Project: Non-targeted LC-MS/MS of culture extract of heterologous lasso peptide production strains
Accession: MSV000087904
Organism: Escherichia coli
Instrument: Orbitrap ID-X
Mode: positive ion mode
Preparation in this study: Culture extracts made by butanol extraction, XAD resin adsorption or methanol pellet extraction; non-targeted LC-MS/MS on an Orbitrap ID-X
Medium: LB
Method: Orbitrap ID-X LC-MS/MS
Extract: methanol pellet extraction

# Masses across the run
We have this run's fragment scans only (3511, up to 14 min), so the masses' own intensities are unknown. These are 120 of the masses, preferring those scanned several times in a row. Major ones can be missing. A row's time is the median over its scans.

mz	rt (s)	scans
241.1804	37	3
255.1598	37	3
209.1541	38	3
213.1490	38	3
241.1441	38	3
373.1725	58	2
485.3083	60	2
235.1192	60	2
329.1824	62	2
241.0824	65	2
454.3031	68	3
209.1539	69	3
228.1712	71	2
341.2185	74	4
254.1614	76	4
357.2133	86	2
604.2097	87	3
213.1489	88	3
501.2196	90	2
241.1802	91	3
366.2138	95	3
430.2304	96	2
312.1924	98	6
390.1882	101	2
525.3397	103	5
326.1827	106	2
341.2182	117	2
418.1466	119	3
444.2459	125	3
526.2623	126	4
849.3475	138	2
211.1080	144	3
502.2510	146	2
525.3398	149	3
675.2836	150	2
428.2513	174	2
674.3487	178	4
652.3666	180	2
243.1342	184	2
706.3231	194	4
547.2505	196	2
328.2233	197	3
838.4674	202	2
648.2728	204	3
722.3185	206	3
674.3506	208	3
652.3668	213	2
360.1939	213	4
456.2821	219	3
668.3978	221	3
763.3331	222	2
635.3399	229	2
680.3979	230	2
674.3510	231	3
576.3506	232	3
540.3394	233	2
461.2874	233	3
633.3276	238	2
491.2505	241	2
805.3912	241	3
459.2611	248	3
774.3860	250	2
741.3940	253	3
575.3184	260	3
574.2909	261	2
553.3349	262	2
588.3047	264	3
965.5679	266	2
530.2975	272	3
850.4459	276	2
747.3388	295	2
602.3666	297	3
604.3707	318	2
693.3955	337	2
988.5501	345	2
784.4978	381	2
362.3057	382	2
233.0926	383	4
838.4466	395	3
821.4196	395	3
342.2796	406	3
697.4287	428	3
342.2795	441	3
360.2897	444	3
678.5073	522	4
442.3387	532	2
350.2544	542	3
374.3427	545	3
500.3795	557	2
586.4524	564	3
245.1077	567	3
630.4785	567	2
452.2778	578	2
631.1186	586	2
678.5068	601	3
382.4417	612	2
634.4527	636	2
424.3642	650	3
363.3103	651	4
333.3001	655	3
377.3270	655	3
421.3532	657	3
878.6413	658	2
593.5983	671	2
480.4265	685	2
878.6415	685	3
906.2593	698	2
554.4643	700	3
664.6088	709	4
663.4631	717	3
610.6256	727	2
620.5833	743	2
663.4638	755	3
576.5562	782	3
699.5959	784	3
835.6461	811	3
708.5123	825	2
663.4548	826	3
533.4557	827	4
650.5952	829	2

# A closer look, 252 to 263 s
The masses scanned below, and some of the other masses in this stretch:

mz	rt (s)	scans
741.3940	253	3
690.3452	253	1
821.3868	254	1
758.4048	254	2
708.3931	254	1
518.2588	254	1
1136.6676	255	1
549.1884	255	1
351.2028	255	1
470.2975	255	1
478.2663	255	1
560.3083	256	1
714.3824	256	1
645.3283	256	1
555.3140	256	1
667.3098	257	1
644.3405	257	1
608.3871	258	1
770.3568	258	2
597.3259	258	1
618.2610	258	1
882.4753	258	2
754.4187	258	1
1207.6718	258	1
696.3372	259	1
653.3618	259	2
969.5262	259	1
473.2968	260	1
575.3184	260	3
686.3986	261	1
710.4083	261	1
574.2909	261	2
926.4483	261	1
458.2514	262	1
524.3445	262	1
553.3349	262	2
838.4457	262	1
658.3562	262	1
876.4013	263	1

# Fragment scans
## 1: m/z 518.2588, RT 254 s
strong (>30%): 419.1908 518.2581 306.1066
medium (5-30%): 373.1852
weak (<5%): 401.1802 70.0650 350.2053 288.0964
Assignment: Likely formula C23H37N5O7 ([M+Na]+, ion C23H37N5NaO7+). (p = 0.98). Likely class: Polypeptides.
Candidates for C23H37N5O7 [M+Na]+, with the chance of each:
- CCC(C)C(NC(=O)C1CCCN1C(=O)CNC(=O)C1CCC(=O)N1)C(=O)NC(C(=O)O)C(C)C (in silico) (15%)
- CC(C)CC(NC(=O)C1CCCN1C(=O)CNC(=O)C1CCC(=O)N1)C(=O)NC(C(=O)O)C(C)C (in silico) (7%)
- not listed (78%)
Annotated peaks:
- 518.2581: C23H37N5NaO7+ precursor
- 373.1852: C17H26N4NaO4+ (C6H11NO3 lost)
- 306.1066: C12H17N3NaO5+

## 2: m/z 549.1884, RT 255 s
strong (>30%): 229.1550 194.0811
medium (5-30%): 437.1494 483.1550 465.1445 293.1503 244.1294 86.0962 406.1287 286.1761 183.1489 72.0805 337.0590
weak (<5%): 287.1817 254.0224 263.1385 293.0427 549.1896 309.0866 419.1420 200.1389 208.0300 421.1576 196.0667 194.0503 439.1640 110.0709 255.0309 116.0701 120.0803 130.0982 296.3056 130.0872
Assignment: Fragments with one fitting formula: 86.0962 C5H12N+, 72.0805 C4H10N+. No confident formula. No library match.

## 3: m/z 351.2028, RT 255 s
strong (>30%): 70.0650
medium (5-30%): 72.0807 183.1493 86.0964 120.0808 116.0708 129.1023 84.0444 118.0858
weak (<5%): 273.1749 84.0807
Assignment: The ion is C17H27N4O4+. (p = 0.99).
Annotated peaks:
- 183.1493: C10H19N2O+ (C7H8N2O3 lost)
- 129.1023: C6H13N2O+
- 120.0808: C8H10N+
- 118.0858: C5H12NO2+
- 116.0708: C5H10NO2+
- 86.0964: C5H12N+
- 84.0807: C5H10N+
- 84.0444: C4H6NO+
- 72.0807: C4H10N+
- 70.0650: C4H8N+

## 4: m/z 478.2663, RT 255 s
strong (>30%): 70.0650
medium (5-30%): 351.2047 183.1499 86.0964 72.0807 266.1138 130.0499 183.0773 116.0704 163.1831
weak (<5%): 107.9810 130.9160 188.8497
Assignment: Ion formula probably C23H36N5O6+. (p = 0.51).
Annotated peaks:
- 266.1138: C12H16N3O4+
- 183.1499: C10H19N2O+
- 183.0773: C8H11N2O3+
- 130.0499: C5H8NO3+
- 116.0704: C5H10NO2+
- 86.0964: C5H12N+
- 72.0807: C4H10N+
- 70.0650: C4H8N+

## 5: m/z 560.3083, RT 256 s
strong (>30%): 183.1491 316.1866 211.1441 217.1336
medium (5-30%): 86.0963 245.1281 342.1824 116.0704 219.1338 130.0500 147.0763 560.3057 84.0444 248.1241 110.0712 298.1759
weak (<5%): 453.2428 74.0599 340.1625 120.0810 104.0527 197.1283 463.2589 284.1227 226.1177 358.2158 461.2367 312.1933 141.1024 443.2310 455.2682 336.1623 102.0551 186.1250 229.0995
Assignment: Likely formula C28H41N5O7 ([M+H]+, ion C28H42N5O7+). (p = 0.97). Likely class: Polypeptides.
Candidates for C28H41N5O7 [M+H]+, with the chance of each:
- CCC(C)C(NC(=O)C1CCCN1C(=O)C(Cc1ccccc1)NC(=O)C1CCCN1)C(=O)NC(CO)C(=O)O (in silico) (13%)
- not listed (87%)
Annotated peaks:
- 560.3057: C28H42N5O7+ precursor
- 316.1866: C14H26N3O5+
- 298.1759: C14H24N3O4+
- 248.1241: C9H18N3O5+
- 245.1281: C14H17N2O2+
- 219.1338: C9H19N2O4+
- 217.1336: C13H17N2O+
- 211.1441: C11H19N2O2+
- 183.1491: C10H19N2O+
- 147.0763: C5H11N2O3+
- 130.0500: C5H8NO3+
- 120.0810: C8H10N+
- 116.0704: C5H10NO2+
- 110.0712: C5H8N3+
- 86.0963: C5H12N+
- 84.0444: C4H6NO+
- 74.0599: C3H8NO+

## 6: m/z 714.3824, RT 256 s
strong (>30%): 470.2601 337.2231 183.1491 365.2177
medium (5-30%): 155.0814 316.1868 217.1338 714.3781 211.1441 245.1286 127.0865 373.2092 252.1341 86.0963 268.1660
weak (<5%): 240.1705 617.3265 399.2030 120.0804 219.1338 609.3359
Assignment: Likely formula C35H51N7O9 ([M+H]+, ion C35H52N7O9+). (p = 0.99). Likely class: Polypeptides.
Candidates for C35H51N7O9 [M+H]+, with the chance of each:
- CCC(C)C(NC(=O)C1CCCN1C(=O)CNC(=O)C1CCCN1C(=O)C(Cc1ccccc1)NC(=O)C1CCCN1)C(=O)NC(CO)C(=O)O (in silico) (13%)
- not listed (87%)
Annotated peaks:
- 714.3781: C35H52N7O9+ precursor
- 617.3265: C30H45N6O8+ (C5H7NO lost)
- 470.2601: C21H36N5O7+
- 399.2030: C21H27N4O4+
- 268.1660: C13H22N3O3+
- 252.1341: C12H18N3O3+
- 245.1286: C14H17N2O2+
- 240.1705: C12H22N3O2+
- 217.1338: C13H17N2O+
- 211.1441: C11H19N2O2+
- 183.1491: C10H19N2O+
- 155.0814: C7H11N2O2+
- 127.0865: C6H11N2O+
- 86.0963: C5H12N+

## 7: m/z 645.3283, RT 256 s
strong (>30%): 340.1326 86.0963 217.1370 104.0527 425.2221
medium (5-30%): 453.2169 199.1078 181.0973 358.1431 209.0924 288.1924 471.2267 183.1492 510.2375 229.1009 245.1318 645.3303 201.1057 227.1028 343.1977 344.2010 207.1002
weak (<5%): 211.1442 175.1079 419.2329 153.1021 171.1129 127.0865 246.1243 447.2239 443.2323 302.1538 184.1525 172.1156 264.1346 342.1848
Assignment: Likely formula C28H48N6O9S ([M+H]+, ion C28H49N6O9S+). (p = 0.94). Likely class: Polypeptides.
Annotated peaks:
- 645.3303: C28H49N6O9S+ precursor
- 510.2375: C23H36N5O6S+ (C5H13NO3 lost)
- 471.2267: C21H35N4O6S+ (C7H14N2O3 lost)
- 425.2221: C20H33N4O4S+
- 358.1431: C15H24N3O5S+
- 343.1977: C15H27N4O5+
- 288.1924: C13H26N3O4+
- 227.1028: C10H15N2O4+
- 217.1370: C10H21N2OS+
- 211.1442: C11H19N2O2+
- 209.0924: C10H13N2O3+
- 201.1057: C9H17N2OS+
- 199.1078: C9H15N2O3+
- 183.1492: C10H19N2O+
- 181.0973: C9H13N2O2+
- 175.1079: C7H15N2O3+
- 171.1129: C8H15N2O2+
- 153.1021: C8H13N2O+
- 127.0865: C6H11N2O+
- 104.0527: C4H10NS+
- 86.0963: C5H12N+

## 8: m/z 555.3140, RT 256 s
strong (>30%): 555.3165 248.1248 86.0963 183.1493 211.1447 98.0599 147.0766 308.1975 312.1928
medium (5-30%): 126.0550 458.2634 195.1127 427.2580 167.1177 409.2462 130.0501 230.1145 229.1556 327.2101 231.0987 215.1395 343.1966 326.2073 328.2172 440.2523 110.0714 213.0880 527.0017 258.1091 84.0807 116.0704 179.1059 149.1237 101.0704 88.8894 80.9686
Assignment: Likely formula C25H42N6O8 ([M+H]+, ion C25H43N6O8+). (p = 0.97). Likely class: Polypeptides.
Candidates for C25H42N6O8 [M+H]+, with the chance of each:
- CC(C)CC(NC(=O)C1CCCN1C(=O)C1CCCN1)C(=O)NC(C(=O)NC(CCC(N)=O)C(=O)O)C(C)O (in silico) (9%)
- CCC(C)C(NC(=O)C1CCCN1C(=O)C1CCCN1)C(=O)NC(C(=O)NC(CCC(N)=O)C(=O)O)C(C)O (in silico) (5%)
- not listed (86%)
Annotated peaks:
- 555.3165: C25H43N6O8+ precursor
- 343.1966: C15H27N4O5+
- 326.2073: C16H28N3O4+
- 308.1975: C16H26N3O3+
- 258.1091: C10H16N3O5+
- 248.1248: C9H18N3O5+
- 231.0987: C10H11N6O+
- 215.1395: C10H19N2O3+
- 213.0880: C10H9N6+
- 211.1447: C11H19N2O2+
- 195.1127: C10H15N2O2+
- 183.1493: C10H19N2O+
- 179.1059: C11H15O2+
- 167.1177: C9H15N2O+
- 147.0766: C5H11N2O3+
- 130.0501: C5H8NO3+
- 126.0550: C6H8NO2+
- 116.0704: C5H10NO2+
- 110.0714: C5H8N3+
- 101.0704: C4H9N2O+
- 98.0599: C5H8NO+
- 86.0963: C5H12N+
- 84.0807: C5H10N+

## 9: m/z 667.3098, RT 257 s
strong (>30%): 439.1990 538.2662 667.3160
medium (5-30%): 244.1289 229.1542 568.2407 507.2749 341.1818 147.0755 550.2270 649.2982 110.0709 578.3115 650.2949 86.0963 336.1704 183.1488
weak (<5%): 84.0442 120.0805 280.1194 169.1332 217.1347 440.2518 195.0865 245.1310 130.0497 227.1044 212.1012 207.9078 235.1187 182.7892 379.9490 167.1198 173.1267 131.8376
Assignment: Comes out with scan 7, and together they fit one molecule, C28H48N6O9S, as [M+H]+ there and [M+Na]+ here. Going by this scan only: Mass differences fit C5H7NO3 to 538.2662. Fragments with one fitting formula: 110.0709 C5H8N3+, 86.0963 C5H12N+. Ranked ion formulas (unconfirmed): C33H43N6O9+ 0.13. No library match.

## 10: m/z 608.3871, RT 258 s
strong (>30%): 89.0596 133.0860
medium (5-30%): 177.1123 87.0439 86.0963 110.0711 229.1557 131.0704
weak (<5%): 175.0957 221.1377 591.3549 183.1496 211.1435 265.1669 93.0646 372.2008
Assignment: The ion is C26H58NO14+. (p = 0.99). Likely class: Organooxygen compounds.
Annotated peaks:
- 177.1123: C8H17O4+
- 133.0860: C6H13O3+
- 131.0704: C6H11O3+
- 89.0596: C4H9O2+
- 87.0439: C4H7O2+

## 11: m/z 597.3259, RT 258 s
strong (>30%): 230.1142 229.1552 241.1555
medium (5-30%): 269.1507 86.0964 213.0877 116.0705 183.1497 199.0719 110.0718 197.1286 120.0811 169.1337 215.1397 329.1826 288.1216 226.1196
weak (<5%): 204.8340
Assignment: Fragments with one fitting formula: 169.1337 C9H17N2O+, 120.0811 C8H10N+, 116.0705 C5H10NO2+, 86.0964 C5H12N+. No confident formula. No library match.

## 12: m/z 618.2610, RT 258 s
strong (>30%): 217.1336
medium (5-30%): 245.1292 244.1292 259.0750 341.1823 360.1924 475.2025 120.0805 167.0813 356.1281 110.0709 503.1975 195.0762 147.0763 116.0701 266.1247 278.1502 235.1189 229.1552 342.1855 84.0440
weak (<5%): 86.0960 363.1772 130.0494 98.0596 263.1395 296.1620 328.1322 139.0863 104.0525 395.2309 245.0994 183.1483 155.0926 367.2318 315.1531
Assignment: Likely formula C29H39N5O8S ([M+H]+, ion C29H40N5O8S+). (p = 0.89). Likely class: Polypeptides. A better scan would help confirm this.
Candidates for C29H39N5O8S [M+H]+, with the chance of each:
- CS(=O)CCC(NC(=O)C1CCC(=O)N1)C(=O)N1CCCC1C(=O)NC(Cc1ccccc1)C(=O)N1CCCC1C(=O)O (in silico) (10%)
- not listed (90%)
Annotated peaks:
- 356.1281: C15H22N3O5S+
- 341.1823: C15H25N4O5+
- 278.1502: C14H20N3O3+
- 266.1247: C11H16N5O3+
- 245.1292: C14H17N2O2+
- 244.1292: C10H18N3O4+
- 235.1189: C11H15N4O2+
- 229.1552: C11H21N2O3+
- 217.1336: C13H17N2O+
- 195.0762: C9H11N2O3+
- 167.0813: C8H11N2O2+
- 147.0763: C5H11N2O3+
- 120.0805: C8H10N+
- 116.0701: C5H10NO2+
- 110.0709: C5H8N3+
- 86.0960: C5H12N+
- 84.0440: C4H6NO+

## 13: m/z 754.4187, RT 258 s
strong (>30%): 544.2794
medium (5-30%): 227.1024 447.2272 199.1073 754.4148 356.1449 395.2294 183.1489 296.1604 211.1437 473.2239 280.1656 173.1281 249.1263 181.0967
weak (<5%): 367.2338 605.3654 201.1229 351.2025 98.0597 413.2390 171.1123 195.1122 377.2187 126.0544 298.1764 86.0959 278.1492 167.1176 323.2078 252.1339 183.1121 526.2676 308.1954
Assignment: Likely formula C35H59N7O9S ([M+H]+, ion C35H60N7O9S+). (p = 0.78).
Candidates for C35H59N7O9S [M+H]+, with the chance of each:
- CCC(C)C(NC(=O)C1CCCN1)C(=O)N1CCCC1C(=O)N1CCCC1C(=O)NC(C(=O)NC(C(=O)NC(CCSC)C(=O)O)C(C)C)C(C)O (in silico) (11%)
- not listed (89%)
Annotated peaks:
- 754.4148: C35H60N7O9S+ precursor
- 473.2239: C20H33N4O9+
- 447.2272: C19H35N4O6S+
- 395.2294: C19H31N4O5+
- 280.1656: C14H22N3O3+
- 227.1024: C10H15N2O4+
- 211.1437: C11H19N2O2+
- 201.1229: C9H17N2O3+
- 199.1073: C9H15N2O3+
- 183.1489: C10H19N2O+
- 181.0967: C9H13N2O2+
- 173.1281: C8H17N2O2+

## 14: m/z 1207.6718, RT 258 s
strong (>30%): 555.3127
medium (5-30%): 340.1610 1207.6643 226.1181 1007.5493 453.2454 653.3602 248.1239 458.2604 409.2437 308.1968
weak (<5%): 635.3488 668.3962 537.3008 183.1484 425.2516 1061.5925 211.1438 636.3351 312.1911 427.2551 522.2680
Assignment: Ion formula probably C54H91N14O17+. Much of the strong signal is not assigned to this ion.

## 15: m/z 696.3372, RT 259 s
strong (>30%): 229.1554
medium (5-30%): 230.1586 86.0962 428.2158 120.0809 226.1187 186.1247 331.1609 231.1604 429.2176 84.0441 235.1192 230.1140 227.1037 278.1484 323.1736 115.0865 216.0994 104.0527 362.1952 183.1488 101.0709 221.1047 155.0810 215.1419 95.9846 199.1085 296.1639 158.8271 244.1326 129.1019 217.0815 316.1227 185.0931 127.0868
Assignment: Ion formula probably C32H47N7NaO9+. The call may need more than this one scan. (p = 0.53).
Candidates for C32H47N7O9 [M+Na]+, with the chance of each:
- CC(N)C(=O)NC(C(=O)N1CCCC1C(=O)NC(Cc1ccc(O)cc1)C(=O)N1CCCC1C(=O)NC(CCC(N)=O)C(=O)O)C(C)C (20%)
- not listed (80%)
Annotated peaks:
- 331.1609: C13H23N4O6+
- 323.1736: C18H24N2NaO2+
- 316.1227: C9H19N5NaO6+
- 296.1639: C19H22NO2+
- 244.1326: C15H18NO2+
- 235.1192: C11H15N4O2+
- 226.1187: C10H16N3O3+
- 221.1047: C13H14N2Na+
- 186.1247: C11H17NNa+
- 185.0931: C11H14NaO+
- 183.1488: C10H19N2O+
- 155.0810: C7H11N2O2+
- 129.1019: C6H13N2O+
- 127.0868: C6H11N2O+
- 120.0809: C8H10N+
- 115.0865: C5H11N2O+
- 101.0709: C4H9N2O+
- 86.0962: C5H12N+
- 84.0441: C4H6NO+

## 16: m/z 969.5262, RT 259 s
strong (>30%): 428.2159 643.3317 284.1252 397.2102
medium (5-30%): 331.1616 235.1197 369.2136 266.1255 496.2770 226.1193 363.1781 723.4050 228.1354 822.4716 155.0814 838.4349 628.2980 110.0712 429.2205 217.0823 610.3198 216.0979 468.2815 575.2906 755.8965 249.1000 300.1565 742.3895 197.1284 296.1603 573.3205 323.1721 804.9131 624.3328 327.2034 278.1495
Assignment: [M+H]+ of C43H72N10O15; a weak lead is CCC(C)C(NC(=O)C(CCC(=O)O)NC(=O)CNC(=O)C1CCCN1C(=O)C(NC(=O)C(CC(N)=O)NC(=O)C(N)CC(C)C)C(C)C)C(=O)NC(C(=O)NC(CCC(=O)O)C(=O)O)C(C)C or something close to it. (p = 0.52).
Annotated peaks:
- 428.2159: C19H26N9O3+
- 397.2102: C19H25N8O2+
- 296.1603: C14H22N3O4+
- 284.1252: C13H14N7O+
- 278.1495: C14H20N3O3+
- 266.1255: C11H16N5O3+
- 235.1197: C11H15N4O2+
- 226.1193: C10H16N3O3+
- 216.0979: C8H14N3O4+
- 197.1284: C10H17N2O2+
- 155.0814: C7H11N2O2+
- 110.0712: C5H8N3+

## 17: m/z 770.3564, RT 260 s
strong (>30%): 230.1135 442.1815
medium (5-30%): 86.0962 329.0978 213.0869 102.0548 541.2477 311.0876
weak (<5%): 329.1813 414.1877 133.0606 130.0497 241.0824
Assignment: Likely formula C33H51N7O14 ([M+H]+, ion C33H52N7O14+). (p = 0.77).
Annotated peaks:
- 230.1135: C9H16N3O4+
- 213.0869: C9H13N2O4+
- 133.0606: C4H9N2O3+
- 102.0548: C4H8NO2+
- 86.0962: C5H12N+

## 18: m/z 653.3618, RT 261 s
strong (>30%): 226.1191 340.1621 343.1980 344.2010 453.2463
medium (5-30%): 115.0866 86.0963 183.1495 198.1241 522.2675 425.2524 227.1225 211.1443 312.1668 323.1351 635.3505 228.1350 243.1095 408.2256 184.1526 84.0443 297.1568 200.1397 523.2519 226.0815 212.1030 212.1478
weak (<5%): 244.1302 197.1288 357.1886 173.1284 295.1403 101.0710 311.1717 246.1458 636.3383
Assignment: Likely formula C29H48N8O9 ([M+H]+, ion C29H49N8O9+). (p = 0.94).
Annotated peaks:
- 635.3505: C29H47N8O8+ (H2O lost)
- 523.2519: C23H35N6O8+ (C6H14N2O lost)
- 425.2524: C23H37O7+
- 357.1886: C14H25N6O5+
- 344.2010: C24H26NO+
- 340.1621: C14H22N5O5+
- 312.1668: C13H22N5O4+
- 244.1302: C11H14N7+
- 228.1350: C10H18N3O3+
- 226.1191: C10H16N3O3+
- 226.0815: C9H12N3O4+
- 212.1030: C9H14N3O3+
- 211.1443: C11H19N2O2+
- 200.1397: C9H18N3O2+
- 198.1241: C9H16N3O2+
- 197.1288: C10H17N2O2+
- 183.1495: C10H19N2O+
- 173.1284: C8H17N2O2+
- 115.0866: C5H11N2O+
- 101.0710: C4H9N2O+
- 86.0963: C5H12N+
- 84.0443: C4H6NO+

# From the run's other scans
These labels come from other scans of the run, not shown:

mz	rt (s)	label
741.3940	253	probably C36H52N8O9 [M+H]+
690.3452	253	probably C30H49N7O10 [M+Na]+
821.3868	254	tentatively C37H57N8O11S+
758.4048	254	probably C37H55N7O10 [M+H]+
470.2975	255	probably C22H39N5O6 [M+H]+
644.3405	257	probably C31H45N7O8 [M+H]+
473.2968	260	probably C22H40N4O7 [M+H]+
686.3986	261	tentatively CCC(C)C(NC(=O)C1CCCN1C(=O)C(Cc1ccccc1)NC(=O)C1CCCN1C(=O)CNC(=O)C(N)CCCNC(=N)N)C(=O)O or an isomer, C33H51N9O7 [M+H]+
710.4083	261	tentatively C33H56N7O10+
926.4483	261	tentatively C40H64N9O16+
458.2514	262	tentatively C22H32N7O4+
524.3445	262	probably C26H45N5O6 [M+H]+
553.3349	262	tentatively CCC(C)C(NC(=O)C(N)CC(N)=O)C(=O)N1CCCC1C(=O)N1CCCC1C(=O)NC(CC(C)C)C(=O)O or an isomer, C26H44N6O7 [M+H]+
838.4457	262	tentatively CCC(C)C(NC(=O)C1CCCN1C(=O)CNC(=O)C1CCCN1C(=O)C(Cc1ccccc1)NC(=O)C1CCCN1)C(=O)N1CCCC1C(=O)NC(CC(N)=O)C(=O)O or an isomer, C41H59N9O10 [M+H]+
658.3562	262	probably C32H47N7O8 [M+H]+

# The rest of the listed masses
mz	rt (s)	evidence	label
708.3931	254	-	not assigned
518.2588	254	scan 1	probably C23H37N5O7 [M+Na]+
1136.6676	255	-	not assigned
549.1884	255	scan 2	not assigned
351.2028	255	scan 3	C17H27N4O4+
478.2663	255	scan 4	tentatively C23H36N5O6+
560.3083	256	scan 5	probably C28H41N5O7 [M+H]+
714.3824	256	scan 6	probably C35H51N7O9 [M+H]+
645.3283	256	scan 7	probably C28H48N6O9S [M+H]+
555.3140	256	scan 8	probably C25H42N6O8 [M+H]+
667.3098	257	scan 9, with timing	probably [M+Na]+ of the molecule that gives 645.3283 (C28H48N6O9S)
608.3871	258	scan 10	C26H58NO14+
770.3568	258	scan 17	probably C33H51N7O14 [M+H]+
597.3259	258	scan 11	not assigned
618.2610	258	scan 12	probably C29H39N5O8S [M+H]+
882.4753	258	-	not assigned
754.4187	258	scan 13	probably C35H59N7O9S [M+H]+
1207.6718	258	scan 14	tentatively C54H91N14O17+ (the spectrum may be mixed)
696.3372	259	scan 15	tentatively C32H47N7NaO9+
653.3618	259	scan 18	probably C29H48N8O9 [M+H]+
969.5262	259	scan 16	tentatively CCC(C)C(NC(=O)C(CCC(=O)O)NC(=O)CNC(=O)C1CCCN1C(=O)C(NC(=O)C(CC(N)=O)NC(=O)C(N)CC(C)C)C(C)C)C(=O)NC(C(=O)NC(CCC(=O)O)C(=O)O)C(C)C or an isomer, C43H72N10O15 [M+H]+
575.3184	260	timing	probably [M+Na]+ of the molecule that gives 553.3349 (C26H44N6O7)
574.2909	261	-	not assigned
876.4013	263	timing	probably [M+K]+ of the molecule that gives 838.4457 (C41H59N9O10)

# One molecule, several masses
- At 256 s, 2 masses probably come from one molecule, C28H48N6O9S: 645.3283 [M+H]+ and 667.3098 [M+Na]+.
- At 262 s, 2 masses probably come from one molecule, tentatively CCC(C)C(NC(=O)C(N)CC(N)=O)C(=O)N1CCCC1C(=O)N1CCCC1C(=O)NC(CC(C)C)C(=O)O or an isomer (C26H44N6O7): 553.3349 [M+H]+ and 575.3184 [M+Na]+.
- At 262 s, 2 masses probably come from one molecule, tentatively CCC(C)C(NC(=O)C1CCCN1C(=O)CNC(=O)C1CCCN1C(=O)C(Cc1ccccc1)NC(=O)C1CCCN1)C(=O)N1CCCC1C(=O)NC(CC(N)=O)C(=O)O or an isomer (C41H59N9O10): 838.4457 [M+H]+ and 876.4013 [M+K]+.